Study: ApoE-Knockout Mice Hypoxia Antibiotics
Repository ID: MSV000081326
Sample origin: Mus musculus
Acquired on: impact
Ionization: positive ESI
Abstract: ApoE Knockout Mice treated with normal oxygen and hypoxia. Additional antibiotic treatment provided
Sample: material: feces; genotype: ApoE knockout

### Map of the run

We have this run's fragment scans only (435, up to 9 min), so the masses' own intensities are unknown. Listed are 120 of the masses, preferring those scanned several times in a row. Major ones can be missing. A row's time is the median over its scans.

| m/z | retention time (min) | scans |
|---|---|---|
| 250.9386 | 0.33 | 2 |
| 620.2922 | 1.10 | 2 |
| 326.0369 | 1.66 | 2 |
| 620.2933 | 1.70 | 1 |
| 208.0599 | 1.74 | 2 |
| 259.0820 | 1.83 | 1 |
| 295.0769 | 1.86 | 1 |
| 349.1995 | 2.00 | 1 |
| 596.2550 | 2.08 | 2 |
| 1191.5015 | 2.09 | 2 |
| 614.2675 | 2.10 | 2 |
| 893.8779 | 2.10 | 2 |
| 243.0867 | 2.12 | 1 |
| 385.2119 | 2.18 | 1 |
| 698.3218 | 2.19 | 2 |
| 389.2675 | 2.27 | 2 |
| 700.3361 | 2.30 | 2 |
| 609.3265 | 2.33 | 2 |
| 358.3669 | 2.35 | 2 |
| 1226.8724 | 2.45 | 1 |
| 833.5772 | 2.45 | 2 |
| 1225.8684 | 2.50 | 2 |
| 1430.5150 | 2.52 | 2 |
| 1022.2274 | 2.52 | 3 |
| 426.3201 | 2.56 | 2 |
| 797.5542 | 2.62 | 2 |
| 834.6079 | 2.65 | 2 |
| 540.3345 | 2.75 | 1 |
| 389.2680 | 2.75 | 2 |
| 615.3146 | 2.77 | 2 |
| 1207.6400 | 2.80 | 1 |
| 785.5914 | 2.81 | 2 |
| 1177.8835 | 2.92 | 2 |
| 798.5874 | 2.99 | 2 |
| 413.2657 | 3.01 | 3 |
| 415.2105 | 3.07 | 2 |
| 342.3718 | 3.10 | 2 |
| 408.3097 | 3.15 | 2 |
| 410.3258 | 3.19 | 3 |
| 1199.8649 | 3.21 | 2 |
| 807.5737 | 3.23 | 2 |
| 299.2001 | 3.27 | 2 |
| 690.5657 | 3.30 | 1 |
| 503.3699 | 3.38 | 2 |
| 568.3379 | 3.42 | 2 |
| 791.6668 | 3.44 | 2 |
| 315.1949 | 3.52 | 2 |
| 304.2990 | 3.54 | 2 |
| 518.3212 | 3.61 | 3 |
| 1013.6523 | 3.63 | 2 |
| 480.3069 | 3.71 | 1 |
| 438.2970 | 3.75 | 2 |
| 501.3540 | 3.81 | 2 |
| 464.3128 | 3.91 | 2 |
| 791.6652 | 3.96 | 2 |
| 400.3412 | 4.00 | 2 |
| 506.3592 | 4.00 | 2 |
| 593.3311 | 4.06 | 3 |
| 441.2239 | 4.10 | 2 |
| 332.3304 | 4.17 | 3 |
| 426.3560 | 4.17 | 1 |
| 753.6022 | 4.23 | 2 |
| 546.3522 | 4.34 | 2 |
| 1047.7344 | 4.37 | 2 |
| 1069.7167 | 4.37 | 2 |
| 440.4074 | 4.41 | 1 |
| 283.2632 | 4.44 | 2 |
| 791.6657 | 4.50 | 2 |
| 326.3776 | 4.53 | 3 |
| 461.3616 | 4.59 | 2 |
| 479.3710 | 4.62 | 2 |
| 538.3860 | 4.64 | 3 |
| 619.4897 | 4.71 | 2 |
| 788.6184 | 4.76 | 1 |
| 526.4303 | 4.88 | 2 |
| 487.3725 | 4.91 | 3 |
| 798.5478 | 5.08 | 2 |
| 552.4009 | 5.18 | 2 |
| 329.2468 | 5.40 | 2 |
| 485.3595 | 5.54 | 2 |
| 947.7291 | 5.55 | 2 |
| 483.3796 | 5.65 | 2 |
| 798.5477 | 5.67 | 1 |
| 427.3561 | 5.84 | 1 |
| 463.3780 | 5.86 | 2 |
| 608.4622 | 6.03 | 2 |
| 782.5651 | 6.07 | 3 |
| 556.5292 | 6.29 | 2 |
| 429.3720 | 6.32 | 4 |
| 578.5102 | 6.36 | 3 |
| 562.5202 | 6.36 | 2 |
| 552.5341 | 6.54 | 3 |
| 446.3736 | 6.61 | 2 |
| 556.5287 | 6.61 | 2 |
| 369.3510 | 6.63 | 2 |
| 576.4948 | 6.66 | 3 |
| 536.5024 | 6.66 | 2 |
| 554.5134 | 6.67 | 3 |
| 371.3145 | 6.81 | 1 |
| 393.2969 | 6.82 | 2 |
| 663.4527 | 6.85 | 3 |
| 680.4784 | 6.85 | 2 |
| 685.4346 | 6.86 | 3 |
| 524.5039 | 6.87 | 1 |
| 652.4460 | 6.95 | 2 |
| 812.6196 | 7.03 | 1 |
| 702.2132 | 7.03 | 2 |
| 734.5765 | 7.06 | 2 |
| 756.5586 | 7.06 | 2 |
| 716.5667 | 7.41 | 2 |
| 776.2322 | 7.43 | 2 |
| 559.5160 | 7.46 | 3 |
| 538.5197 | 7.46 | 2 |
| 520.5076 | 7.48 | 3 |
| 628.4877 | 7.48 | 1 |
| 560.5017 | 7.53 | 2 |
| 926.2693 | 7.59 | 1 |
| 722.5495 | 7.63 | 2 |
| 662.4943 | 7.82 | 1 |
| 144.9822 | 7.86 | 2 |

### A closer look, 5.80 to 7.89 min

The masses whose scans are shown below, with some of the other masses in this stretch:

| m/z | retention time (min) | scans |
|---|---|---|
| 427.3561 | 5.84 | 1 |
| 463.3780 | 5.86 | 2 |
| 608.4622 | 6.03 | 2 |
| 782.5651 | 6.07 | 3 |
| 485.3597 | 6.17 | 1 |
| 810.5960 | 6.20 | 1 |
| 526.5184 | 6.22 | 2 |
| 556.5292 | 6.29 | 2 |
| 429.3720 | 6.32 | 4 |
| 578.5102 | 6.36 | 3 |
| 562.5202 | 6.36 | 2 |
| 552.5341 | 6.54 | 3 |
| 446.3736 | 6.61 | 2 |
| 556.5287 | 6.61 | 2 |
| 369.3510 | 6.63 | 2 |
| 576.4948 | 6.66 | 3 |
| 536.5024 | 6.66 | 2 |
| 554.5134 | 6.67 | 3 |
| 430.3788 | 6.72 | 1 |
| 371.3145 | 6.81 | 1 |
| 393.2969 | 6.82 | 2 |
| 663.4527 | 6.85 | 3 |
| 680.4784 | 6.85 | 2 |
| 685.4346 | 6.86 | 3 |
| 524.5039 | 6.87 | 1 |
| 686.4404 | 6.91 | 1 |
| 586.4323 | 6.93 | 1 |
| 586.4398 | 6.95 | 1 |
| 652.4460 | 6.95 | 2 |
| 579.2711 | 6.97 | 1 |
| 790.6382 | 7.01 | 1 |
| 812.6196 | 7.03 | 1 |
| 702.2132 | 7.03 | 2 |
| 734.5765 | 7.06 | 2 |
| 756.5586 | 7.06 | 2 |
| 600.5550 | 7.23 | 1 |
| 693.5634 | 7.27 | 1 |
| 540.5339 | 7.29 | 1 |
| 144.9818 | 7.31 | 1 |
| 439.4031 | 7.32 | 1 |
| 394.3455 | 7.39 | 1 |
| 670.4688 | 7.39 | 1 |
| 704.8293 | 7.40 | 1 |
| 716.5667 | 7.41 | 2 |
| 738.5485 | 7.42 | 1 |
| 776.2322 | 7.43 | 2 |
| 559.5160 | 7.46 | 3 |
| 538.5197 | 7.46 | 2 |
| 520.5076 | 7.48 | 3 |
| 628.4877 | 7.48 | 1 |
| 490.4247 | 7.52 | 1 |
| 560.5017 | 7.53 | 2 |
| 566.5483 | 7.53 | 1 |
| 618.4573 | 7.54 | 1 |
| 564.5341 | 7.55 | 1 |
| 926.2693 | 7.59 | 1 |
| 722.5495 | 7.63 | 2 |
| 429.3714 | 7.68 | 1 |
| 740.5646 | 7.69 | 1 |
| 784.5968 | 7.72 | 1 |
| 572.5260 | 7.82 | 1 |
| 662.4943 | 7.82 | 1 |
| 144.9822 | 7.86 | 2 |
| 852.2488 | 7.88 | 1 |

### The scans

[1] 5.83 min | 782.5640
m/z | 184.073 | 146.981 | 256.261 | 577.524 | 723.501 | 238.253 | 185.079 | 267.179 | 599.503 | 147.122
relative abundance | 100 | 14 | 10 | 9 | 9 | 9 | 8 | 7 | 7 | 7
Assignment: Ion formula probably C42H82NNaO8P+. Confidence 0.56. Likely class: Glycerophospholipids.
Peak assignments:
  146.981 C2H5NaO4P+
  599.503 C39H67O4+

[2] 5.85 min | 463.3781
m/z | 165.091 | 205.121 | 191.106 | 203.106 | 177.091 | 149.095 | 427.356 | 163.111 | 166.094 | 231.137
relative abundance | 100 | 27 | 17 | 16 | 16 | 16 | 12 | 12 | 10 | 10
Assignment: C29H51O4+; most likely C29H50O4 as [M+H]+. No structure assigned. Confidence 0.97. Likely class: Prenol lipids.
Peak assignments:
  149.095 C10H13O+
  163.111 C11H15O+
  165.091 C10H13O2+
  177.091 C11H13O2+
  191.106 C12H15O2+
  203.106 C13H15O2+
  205.121 C13H17O2+
  231.137 C15H19O2+
  427.356 C29H47O2+ (loss of 2 H2O)
Structure candidates for C29H50O4 [M+H]+, most likely first:
  Cc1c(C)c2c(c(C)c1O)CCC(C)(CCCC(C)CCCC(C)(O)CCCC(C)(C)O)O2 (0.22)
  Cc1c(C)c2c(c(C)c1O)CCC(C)(CCCC(C)CC(O)CC(C)CCCC(C)(C)O)O2 (0.05)
  CC1=C(C)C(=O)C(CCC(C)(O)CCCC(C)CCCC(C)CCCC(C)CO)=C(C)C1=O (0.04)
  other (0.69)

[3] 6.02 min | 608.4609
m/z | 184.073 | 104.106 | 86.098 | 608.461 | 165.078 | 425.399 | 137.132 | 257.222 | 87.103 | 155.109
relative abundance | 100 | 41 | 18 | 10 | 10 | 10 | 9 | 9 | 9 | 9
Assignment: Fragments are those of a lysophosphatidylcholine. Mass fits LPC 24:0, C32H66NO7P, as [M+H]+.
Peak assignments:
  104.106 C5H14NO+
  137.132 C10H17+
  165.078 C9H11NO2+•
  184.073 C5H15NO4P+
  608.461 C32H67NO7P+ (precursor)

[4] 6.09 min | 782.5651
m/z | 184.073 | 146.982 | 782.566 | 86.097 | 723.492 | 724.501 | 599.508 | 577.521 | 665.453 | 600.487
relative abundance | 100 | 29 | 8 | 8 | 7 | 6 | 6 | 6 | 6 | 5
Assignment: Ion formula probably C42H82NNaO8P+. Confidence 0.84. Likely class: Glycerophospholipids.
Peak assignments:
  723.492 C39H73NaO8P+ (loss of C3H9N)
  782.566 C42H82NNaO8P+ (precursor)

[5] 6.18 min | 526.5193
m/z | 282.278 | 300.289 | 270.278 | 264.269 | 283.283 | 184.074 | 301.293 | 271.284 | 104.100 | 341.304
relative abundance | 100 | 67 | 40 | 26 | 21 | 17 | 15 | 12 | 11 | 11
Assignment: Ion formula probably C33H68NO3+. Confidence 0.60.
Peak assignments:
  270.278 C17H36NO+
  282.278 C18H36NO+
  300.289 C18H38NO2+
  341.304 C21H41O3+ (loss of C12H27N)

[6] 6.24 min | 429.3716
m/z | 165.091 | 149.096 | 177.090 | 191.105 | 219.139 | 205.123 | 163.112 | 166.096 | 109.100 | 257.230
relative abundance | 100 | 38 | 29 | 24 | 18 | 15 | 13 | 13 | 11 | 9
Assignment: Ion formula C29H49O2+; adduct and structure open. Confidence 0.97.
Peak assignments:
  109.100 C8H13+
  149.096 C10H13O+
  163.112 C11H15O+
  165.091 C10H13O2+
  177.090 C11H13O2+
  191.105 C12H15O2+

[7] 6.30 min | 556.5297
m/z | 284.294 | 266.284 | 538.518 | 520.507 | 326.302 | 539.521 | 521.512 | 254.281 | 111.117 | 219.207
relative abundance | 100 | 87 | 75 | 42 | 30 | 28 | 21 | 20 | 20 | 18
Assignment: C34H70NO4+; most likely C34H69NO4 as [M+H]+. No structure assigned. Confidence 0.96. Likely class: Sphingolipids.
Peak assignments:
  111.117 C8H15+
  266.284 C18H36N+
  284.294 C18H38NO+
  520.507 C34H66NO2+ (loss of 2 H2O)
  538.518 C34H68NO3+ (loss of H2O)

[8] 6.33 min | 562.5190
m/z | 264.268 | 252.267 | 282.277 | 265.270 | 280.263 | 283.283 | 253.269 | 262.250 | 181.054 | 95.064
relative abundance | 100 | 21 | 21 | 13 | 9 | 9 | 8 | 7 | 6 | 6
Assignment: ceramide; Cer 18:1;O2/18:2; C36H67NO3; [M+H]+.
Peak assignments:
  252.267 C17H34N+
  264.268 C18H34N+
  280.263 C18H34NO+
  282.277 C18H36NO+

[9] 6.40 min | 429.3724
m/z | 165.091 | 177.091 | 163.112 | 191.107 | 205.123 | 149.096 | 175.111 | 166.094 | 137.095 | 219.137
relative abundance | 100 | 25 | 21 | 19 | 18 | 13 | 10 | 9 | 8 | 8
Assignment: Ion formula C29H49O2+; adduct and structure open. Confidence 0.98. Likely class: Prenol lipids.
Peak assignments:
  137.095 C9H13O+
  149.096 C10H13O+
  163.112 C11H15O+
  165.091 C10H13O2+
  175.111 C12H15O+
  177.091 C11H13O2+
  191.107 C12H15O2+
  219.137 C14H19O2+
Structure candidates for C29H48O2 [M+H]+, most likely first:
  Cc1c(C)c2c(c(C)c1O)CCC(C)(C=CCC(C)CCCC(C)CCCC(C)C)O2 (0.26)
  other (0.74)

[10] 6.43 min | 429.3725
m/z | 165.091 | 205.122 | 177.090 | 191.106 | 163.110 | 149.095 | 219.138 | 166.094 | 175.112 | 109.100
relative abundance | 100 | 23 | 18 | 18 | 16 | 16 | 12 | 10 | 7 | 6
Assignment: C29H49O2+; most likely C29H48O2 as [M+H]+. No structure assigned. Confidence 0.72. Likely class: Prenol lipids.
Peak assignments:
  109.100 C8H13+
  149.095 C10H13O+
  163.110 C11H15O+
  165.091 C10H13O2+
  175.112 C12H15O+
  177.090 C11H13O2+
  191.106 C12H15O2+
  205.122 C13H17O2+
  219.138 C14H19O2+

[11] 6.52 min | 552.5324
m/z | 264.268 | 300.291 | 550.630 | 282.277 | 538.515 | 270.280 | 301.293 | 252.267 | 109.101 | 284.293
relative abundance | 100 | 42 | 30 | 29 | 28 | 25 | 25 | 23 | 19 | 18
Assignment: Level 3: Cer 18:1;O2/17:0 | C35H69NO3 | [M+H]+.
Peak assignments:
  109.101 C8H13+
  252.267 C17H34N+
  264.268 C18H34N+
  282.277 C18H36NO+
  284.293 C18H38NO+

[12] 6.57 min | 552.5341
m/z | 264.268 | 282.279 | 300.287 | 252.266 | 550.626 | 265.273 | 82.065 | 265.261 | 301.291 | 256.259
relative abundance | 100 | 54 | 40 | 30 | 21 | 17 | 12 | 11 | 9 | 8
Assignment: Fragments are those of a ceramide. Mass fits Cer 18:1;O2/17:0, C35H69NO3, as [M+H]+.
Peak assignments:
  82.065 C5H8N+
  264.268 C18H34N+

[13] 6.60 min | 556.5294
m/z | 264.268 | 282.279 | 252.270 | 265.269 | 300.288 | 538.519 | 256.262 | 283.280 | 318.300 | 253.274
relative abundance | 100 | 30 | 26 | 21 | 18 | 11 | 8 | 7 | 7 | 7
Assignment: Tentatively the lipid Cer 34:0;O3 (C34H69NO4, [M+H]+). Confidence 0.58.
Peak assignments:
  256.262 C16H34NO+
  264.268 C18H34N+
  300.288 C18H38NO2+

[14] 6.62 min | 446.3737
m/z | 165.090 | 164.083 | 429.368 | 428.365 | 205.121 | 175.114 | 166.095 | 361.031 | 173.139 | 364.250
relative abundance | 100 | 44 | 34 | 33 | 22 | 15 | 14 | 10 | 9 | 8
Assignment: Candidate ion formulas, none certain: C27H48N3O2+ 0.74. Top candidate: [M+H]+ of C27H47N3O2. Assuming C27H48N3O2+: assigned ions: 205.121 C13H17O2+, 165.090 C10H13O2+.

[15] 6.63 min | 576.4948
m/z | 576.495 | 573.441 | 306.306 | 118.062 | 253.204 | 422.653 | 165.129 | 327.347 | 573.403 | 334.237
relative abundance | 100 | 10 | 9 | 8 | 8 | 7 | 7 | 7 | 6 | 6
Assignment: Ion formula C34H67NNaO4+; adduct and structure open. This ion alone may not settle the call.

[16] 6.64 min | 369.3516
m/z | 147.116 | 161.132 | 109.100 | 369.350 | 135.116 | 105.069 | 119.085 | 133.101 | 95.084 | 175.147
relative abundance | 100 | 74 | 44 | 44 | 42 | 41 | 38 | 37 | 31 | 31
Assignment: Ion formula C27H45+; adduct and structure open. Confidence 1.00. Likely class: Steroids and steroid derivatives.
Peak assignments:
  105.069 C8H9+
  109.100 C8H13+
  119.085 C9H11+
  133.101 C10H13+
  135.116 C10H15+
  147.116 C11H15+
  161.132 C12H17+
  175.147 C13H19+ (loss of C14H26)
  369.350 C27H45+ (precursor)

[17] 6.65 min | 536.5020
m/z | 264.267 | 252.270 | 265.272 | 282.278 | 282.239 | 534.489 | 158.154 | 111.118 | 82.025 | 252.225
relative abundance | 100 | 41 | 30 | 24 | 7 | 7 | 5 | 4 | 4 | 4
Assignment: Lipid: Cer 18:1;O2/16:1 (C34H65NO3, [M+H]+).
Peak assignments:
  264.267 C18H34N+
  282.278 C18H36NO+

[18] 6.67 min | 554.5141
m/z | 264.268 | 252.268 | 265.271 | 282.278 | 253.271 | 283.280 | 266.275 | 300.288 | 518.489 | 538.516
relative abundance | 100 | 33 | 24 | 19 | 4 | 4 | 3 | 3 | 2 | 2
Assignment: C34H68NO4+; most likely C34H67NO4 as [M+H]+. No structure assigned. Confidence 1.00. Likely class: Sphingolipids.
Peak assignments:
  252.268 C17H34N+
  264.268 C18H34N+
  282.278 C18H36NO+

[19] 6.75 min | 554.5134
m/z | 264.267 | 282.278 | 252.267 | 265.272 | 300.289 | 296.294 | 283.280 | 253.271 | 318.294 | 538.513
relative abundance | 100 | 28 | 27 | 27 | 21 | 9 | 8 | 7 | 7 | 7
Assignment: C34H68NO4+; most likely C34H67NO4 as [M+H]+. No structure assigned. Confidence 0.94.
Peak assignments:
  252.267 C17H34N+
  264.267 C18H34N+
  282.278 C18H36NO+
  296.294 C19H38NO+
  300.289 C18H38NO2+

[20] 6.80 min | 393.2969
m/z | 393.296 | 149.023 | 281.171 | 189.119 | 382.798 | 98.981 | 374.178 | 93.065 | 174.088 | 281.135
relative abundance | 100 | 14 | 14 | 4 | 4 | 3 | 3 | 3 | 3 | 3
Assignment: Ion formula probably C22H42NaO4+.

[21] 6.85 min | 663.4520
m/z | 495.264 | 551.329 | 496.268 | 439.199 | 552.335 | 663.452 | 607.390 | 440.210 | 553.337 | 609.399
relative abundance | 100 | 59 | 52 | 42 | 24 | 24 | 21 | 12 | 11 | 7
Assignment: Likely Tris(2,4-di-tert-butylphenyl)phosphate, CC(C)(C)c1ccc(OP(=O)(Oc2ccc(C(C)(C)C)cc2C(C)(C)C)Oc2ccc(C(C)(C)C)cc2C(C)(C)C)c(C(C)(C)C)c1 or a close isomer (C42H63O4P, [M+H]+).

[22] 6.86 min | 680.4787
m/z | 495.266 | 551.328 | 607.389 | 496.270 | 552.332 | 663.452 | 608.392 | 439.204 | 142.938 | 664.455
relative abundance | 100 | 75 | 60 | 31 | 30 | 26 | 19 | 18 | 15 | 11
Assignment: Comes out with scan 21, and the two masses fit one molecule, C42H63O4P, as [M+H]+ there and [M+NH4]+ here. [M+NH4]+ of C42H63O4P, probably Tris(2,4-di-tert-butylphenyl)phosphate, CC(C)(C)c1ccc(OP(=O)(Oc2ccc(C(C)(C)C)cc2C(C)(C)C)Oc2ccc(C(C)(C)C)cc2C(C)(C)C)c(C(C)(C)C)c1. Confidence 0.79. Likely class: Organic phosphoric acids and derivatives.
Peak assignments:
  495.266 C30H40O4P+ (loss of C12H27N)
  551.328 C34H48O4P+ (loss of C8H19N)
  607.389 C38H56O4P+ (loss of C4H11N)
  663.452 C42H64O4P+ (loss of NH3)
Structure candidates for C42H63O4P [M+NH4]+, most likely first:
  Tris(2,4-di-tert-butylphenyl)phosphate, CC(C)(C)c1ccc(OP(=O)(Oc2ccc(C(C)(C)C)cc2C(C)(C)C)Oc2ccc(C(C)(C)C)cc2C(C)(C)C)c(C(C)(C)C)c1 (0.79)
  other (0.21)

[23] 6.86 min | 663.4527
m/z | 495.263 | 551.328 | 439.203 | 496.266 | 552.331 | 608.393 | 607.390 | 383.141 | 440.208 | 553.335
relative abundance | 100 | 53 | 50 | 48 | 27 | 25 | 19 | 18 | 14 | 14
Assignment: Likely Tris(2,4-di-tert-butylphenyl)phosphate, CC(C)(C)c1ccc(OP(=O)(Oc2ccc(C(C)(C)C)cc2C(C)(C)C)Oc2ccc(C(C)(C)C)cc2C(C)(C)C)c(C(C)(C)C)c1 or a close isomer (C42H63O4P, [M+H]+). Confidence 0.72. Likely class: Organic phosphoric acids and derivatives.
Peak assignments:
  439.203 C26H32O4P+
  495.263 C30H40O4P+ (loss of C12H24)
  551.328 C34H48O4P+ (loss of C8H16)
  607.390 C38H56O4P+ (loss of C4H8)
Structure candidates for C42H63O4P [M+H]+, most likely first:
  Tris(2,4-di-tert-butylphenyl)phosphate, CC(C)(C)c1ccc(OP(=O)(Oc2ccc(C(C)(C)C)cc2C(C)(C)C)Oc2ccc(C(C)(C)C)cc2C(C)(C)C)c(C(C)(C)C)c1 (0.40)
  other (0.60)

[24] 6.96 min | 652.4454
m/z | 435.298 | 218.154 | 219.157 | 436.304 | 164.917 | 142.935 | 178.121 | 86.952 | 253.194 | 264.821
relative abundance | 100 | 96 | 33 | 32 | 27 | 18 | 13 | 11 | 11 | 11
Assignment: Ion formula probably C42H58N3O3+.

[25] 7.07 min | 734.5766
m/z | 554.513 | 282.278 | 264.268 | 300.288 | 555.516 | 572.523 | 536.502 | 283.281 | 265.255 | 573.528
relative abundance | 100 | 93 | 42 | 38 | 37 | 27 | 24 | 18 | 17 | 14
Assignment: C40H80NO10+; most likely C40H79NO10 as [M+H]+. No structure assigned. Confidence 0.98. Likely class: Sphingolipids.
Peak assignments:
  264.268 C18H34N+
  282.278 C18H36NO+
  300.288 C18H38NO2+
  536.502 C34H66NO3+ (loss of C6H14O7)
  554.513 C34H68NO4+ (loss of C6H12O6)
  572.523 C34H70NO5+ (loss of C6H10O5)

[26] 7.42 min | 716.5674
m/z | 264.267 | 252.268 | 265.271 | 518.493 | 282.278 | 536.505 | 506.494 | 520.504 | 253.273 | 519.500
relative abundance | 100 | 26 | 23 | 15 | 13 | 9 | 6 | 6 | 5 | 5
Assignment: Probably HexCer 34:1;O3, C40H77NO9, as [M+H]+. Confidence 0.71.
Peak assignments:
  252.268 C17H34N+
  264.267 C18H34N+
  282.278 C18H36NO+
  518.493 C34H64NO2+ (loss of C6H14O7)

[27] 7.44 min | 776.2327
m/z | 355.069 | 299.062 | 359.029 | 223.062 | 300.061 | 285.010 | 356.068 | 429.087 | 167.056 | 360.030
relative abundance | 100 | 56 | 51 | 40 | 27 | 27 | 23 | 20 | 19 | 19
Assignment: Likely siloxane background ion. Confidence 0.95.

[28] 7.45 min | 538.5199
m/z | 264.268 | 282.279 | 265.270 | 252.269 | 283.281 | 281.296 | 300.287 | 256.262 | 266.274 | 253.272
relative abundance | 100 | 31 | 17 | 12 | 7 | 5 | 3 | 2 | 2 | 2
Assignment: Level 3: Cer 18:1;O2/16:0 | C34H67NO3 | [M+H]+. Double-bond positions are not determined.
Peak assignments:
  264.268 C18H34N+
  282.279 C18H36NO+

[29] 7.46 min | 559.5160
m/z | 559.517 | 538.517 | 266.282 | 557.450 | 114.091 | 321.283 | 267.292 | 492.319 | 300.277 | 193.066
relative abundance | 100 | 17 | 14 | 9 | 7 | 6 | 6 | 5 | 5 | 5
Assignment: Ion formula probably C34H68N2NaO2+. This ion alone may not settle the call.

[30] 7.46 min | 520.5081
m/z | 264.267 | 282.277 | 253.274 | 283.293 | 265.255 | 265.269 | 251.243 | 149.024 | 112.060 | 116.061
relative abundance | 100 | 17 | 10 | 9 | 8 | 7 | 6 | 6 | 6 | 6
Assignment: Elutes with scan 28, and the two masses fit one molecule, C34H67NO3, as [M+H]+ there and [M+H-H2O]+ here. [M+H-H2O]+ of Cer 18:1;O2/16:0, C34H67NO3 (rule-based lipid annotation).
Peak assignments:
  264.267 C18H34N+
  282.277 C18H36NO+

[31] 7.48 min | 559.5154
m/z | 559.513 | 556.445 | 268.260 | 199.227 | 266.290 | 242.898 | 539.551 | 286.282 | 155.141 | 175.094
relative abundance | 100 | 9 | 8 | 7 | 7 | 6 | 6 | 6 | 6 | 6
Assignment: Ion formula probably C34H68N2NaO2+. This ion alone may not settle the call.

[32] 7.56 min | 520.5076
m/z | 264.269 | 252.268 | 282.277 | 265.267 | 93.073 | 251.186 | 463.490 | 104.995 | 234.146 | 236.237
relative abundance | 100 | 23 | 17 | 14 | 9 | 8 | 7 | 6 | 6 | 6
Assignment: Appears at about the same time as scan 28, and together they fit one molecule, C34H67NO3, as [M+H]+ there and [M+H-H2O]+ here. Level 3: Cer 18:1;O2/16:0 | C34H67NO3 | [M+H-H2O]+. Double-bond positions are not determined.
Peak assignments:
  236.237 C16H30N+
  252.268 C17H34N+
  282.277 C18H36NO+

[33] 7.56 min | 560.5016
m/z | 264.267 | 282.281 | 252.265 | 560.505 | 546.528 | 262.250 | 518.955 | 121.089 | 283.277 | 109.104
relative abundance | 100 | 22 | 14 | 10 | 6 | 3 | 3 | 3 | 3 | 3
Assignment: Comes out with scan 28, and the two masses fit one molecule, C34H67NO3, as [M+H]+ there and [M+Na]+ here. Going by this scan only: Tentatively the lipid Cer 36:4;O2 (C36H65NO3, [M+H]+). A better scan would help confirm this. Confidence 0.55.
Peak assignments:
  264.267 C18H34N+
  560.505 C36H66NO3+ (precursor)

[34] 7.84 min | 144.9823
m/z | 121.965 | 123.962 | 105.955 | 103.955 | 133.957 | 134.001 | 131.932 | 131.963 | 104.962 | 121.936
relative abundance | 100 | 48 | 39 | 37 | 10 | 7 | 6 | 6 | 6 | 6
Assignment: Likely inorganic or metal-containing ion. Confidence 0.80.

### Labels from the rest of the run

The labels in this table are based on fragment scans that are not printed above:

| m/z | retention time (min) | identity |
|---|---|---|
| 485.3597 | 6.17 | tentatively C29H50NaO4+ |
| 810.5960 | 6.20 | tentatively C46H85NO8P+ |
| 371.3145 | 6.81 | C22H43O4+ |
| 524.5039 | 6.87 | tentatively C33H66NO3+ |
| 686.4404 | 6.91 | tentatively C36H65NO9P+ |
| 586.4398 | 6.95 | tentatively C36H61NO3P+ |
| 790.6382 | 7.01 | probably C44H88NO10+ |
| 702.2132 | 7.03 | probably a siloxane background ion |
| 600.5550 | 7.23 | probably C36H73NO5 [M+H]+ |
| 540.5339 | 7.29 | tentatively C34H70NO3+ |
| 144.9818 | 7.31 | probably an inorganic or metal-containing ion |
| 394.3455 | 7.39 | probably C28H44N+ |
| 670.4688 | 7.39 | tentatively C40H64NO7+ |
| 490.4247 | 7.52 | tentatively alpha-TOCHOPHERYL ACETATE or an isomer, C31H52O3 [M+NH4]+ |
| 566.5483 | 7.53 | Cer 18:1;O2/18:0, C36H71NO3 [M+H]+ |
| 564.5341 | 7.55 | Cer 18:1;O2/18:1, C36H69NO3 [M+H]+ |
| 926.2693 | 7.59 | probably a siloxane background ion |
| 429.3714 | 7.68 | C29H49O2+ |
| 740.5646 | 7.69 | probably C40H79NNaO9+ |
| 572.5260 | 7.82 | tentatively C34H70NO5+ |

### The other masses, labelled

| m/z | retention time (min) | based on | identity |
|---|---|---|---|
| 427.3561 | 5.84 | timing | probably [M+H-2H2O]+ of the molecule that gives 463.3780 (C29H50O4) |
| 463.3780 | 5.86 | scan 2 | probably C29H50O4 [M+H]+ |
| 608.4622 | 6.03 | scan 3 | LPC 24:0, C32H66NO7P [M+H]+ |
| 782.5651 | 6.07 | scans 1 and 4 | tentatively C42H82NNaO8P+ |
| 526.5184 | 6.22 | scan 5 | tentatively C33H68NO3+ |
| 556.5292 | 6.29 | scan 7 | probably C34H69NO4 [M+H]+ |
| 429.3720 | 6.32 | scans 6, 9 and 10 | probably C29H48O2 [M+H]+ |
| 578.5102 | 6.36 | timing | probably [M+Na]+ of the molecule that gives 556.5292 (C34H69NO4) |
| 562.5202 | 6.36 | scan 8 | Cer 18:1;O2/18:2, C36H67NO3 [M+H]+ |
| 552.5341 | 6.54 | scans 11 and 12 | Cer 18:1;O2/17:0, C35H69NO3 [M+H]+ |
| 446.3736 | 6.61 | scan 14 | unknown |
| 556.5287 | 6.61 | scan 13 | tentatively Cer 34:0;O3, C34H69NO4 [M+H]+ |
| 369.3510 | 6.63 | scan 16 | C27H45+ |
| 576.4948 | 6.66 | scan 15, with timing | probably [M+Na]+ of the molecule that gives 554.5134 (C34H67NO4) |
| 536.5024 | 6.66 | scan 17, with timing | Cer 18:1;O2/16:1, C34H65NO3 [M+H]+, though it may just be [M+H-H2O]+ of the molecule that gives 554.5134 (C34H67NO4) |
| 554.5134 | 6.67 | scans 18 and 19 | probably C34H67NO4 [M+H]+ |
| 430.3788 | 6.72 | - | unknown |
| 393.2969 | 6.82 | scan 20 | tentatively C22H42NaO4+ |
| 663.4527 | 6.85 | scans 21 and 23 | likely Tris(2,4-di-tert-butylphenyl)phosphate or an isomer, C42H63O4P [M+H]+, usually a lab contaminant |
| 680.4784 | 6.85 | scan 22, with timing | probably [M+NH4]+ of the molecule that gives 663.4527 (likely Tris(2,4-di-tert-butylphenyl)phosphate or an isomer), usually a lab contaminant |
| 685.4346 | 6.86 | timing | probably [M+Na]+ of the molecule that gives 663.4527 (likely Tris(2,4-di-tert-butylphenyl)phosphate or an isomer), usually a lab contaminant |
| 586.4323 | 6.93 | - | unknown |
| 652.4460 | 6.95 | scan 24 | tentatively C42H58N3O3+ |
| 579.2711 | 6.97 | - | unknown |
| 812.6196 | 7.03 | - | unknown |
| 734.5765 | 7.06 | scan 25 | probably C40H79NO10 [M+H]+ |
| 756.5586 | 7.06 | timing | probably [M+Na]+ of the molecule that gives 734.5765 (C40H79NO10) |
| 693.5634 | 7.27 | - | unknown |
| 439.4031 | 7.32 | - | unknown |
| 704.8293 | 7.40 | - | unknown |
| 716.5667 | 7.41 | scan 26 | likely HexCer 34:1;O3, C40H77NO9 [M+H]+ |
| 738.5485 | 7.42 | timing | probably [M+Na]+ of the molecule that gives 716.5667 (likely HexCer 34:1;O3) |
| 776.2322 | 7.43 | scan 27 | probably a siloxane background ion |
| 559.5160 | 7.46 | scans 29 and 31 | tentatively C34H68N2NaO2+ |
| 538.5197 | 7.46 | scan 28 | Cer 18:1;O2/16:0, C34H67NO3 [M+H]+ |
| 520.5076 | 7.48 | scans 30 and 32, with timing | probably [M+H-H2O]+ of the molecule that gives 538.5197 (Cer 18:1;O2/16:0) |
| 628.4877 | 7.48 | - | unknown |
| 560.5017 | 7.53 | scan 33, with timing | tentatively Cer 36:4;O2, C36H65NO3 [M+H]+, though it may just be [M+Na]+ of the molecule that gives 538.5197 (Cer 18:1;O2/16:0) |
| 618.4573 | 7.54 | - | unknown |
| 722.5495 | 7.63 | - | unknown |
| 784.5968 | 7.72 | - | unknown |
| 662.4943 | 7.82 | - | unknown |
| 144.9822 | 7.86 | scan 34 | probably an inorganic or metal-containing ion |
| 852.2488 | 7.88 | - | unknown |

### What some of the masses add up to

- At 5.86 min, 2 masses probably come from one molecule, C29H50O4: 463.3780 [M+H]+ and 427.3561 [M+H-2H2O]+.
- At 6.29 min, 2 masses probably come from one molecule, C34H69NO4: 556.5292 [M+H]+ and 578.5102 [M+Na]+.
- At 6.67 min, 2 masses probably come from one molecule, C34H67NO4: 554.5134 [M+H]+ and 576.4948 [M+Na]+.
- At 6.85 min, 3 masses probably come from one molecule, likely Tris(2,4-di-tert-butylphenyl)phosphate or an isomer (C42H63O4P), usually a lab contaminant: 663.4527 [M+H]+, 685.4346 [M+Na]+ and 680.4784 [M+NH4]+.
- At 7.06 min, 2 masses probably come from one molecule, C40H79NO10: 734.5765 [M+H]+ and 756.5586 [M+Na]+.
- At 7.41 min, 2 masses probably come from one molecule, likely HexCer 34:1;O3 (C40H77NO9): 716.5667 [M+H]+ and 738.5485 [M+Na]+.
- At 7.46 min, 2 masses probably come from one molecule, Cer 18:1;O2/16:0 (C34H67NO3): 538.5197 [M+H]+ and 520.5076 [M+H-H2O]+.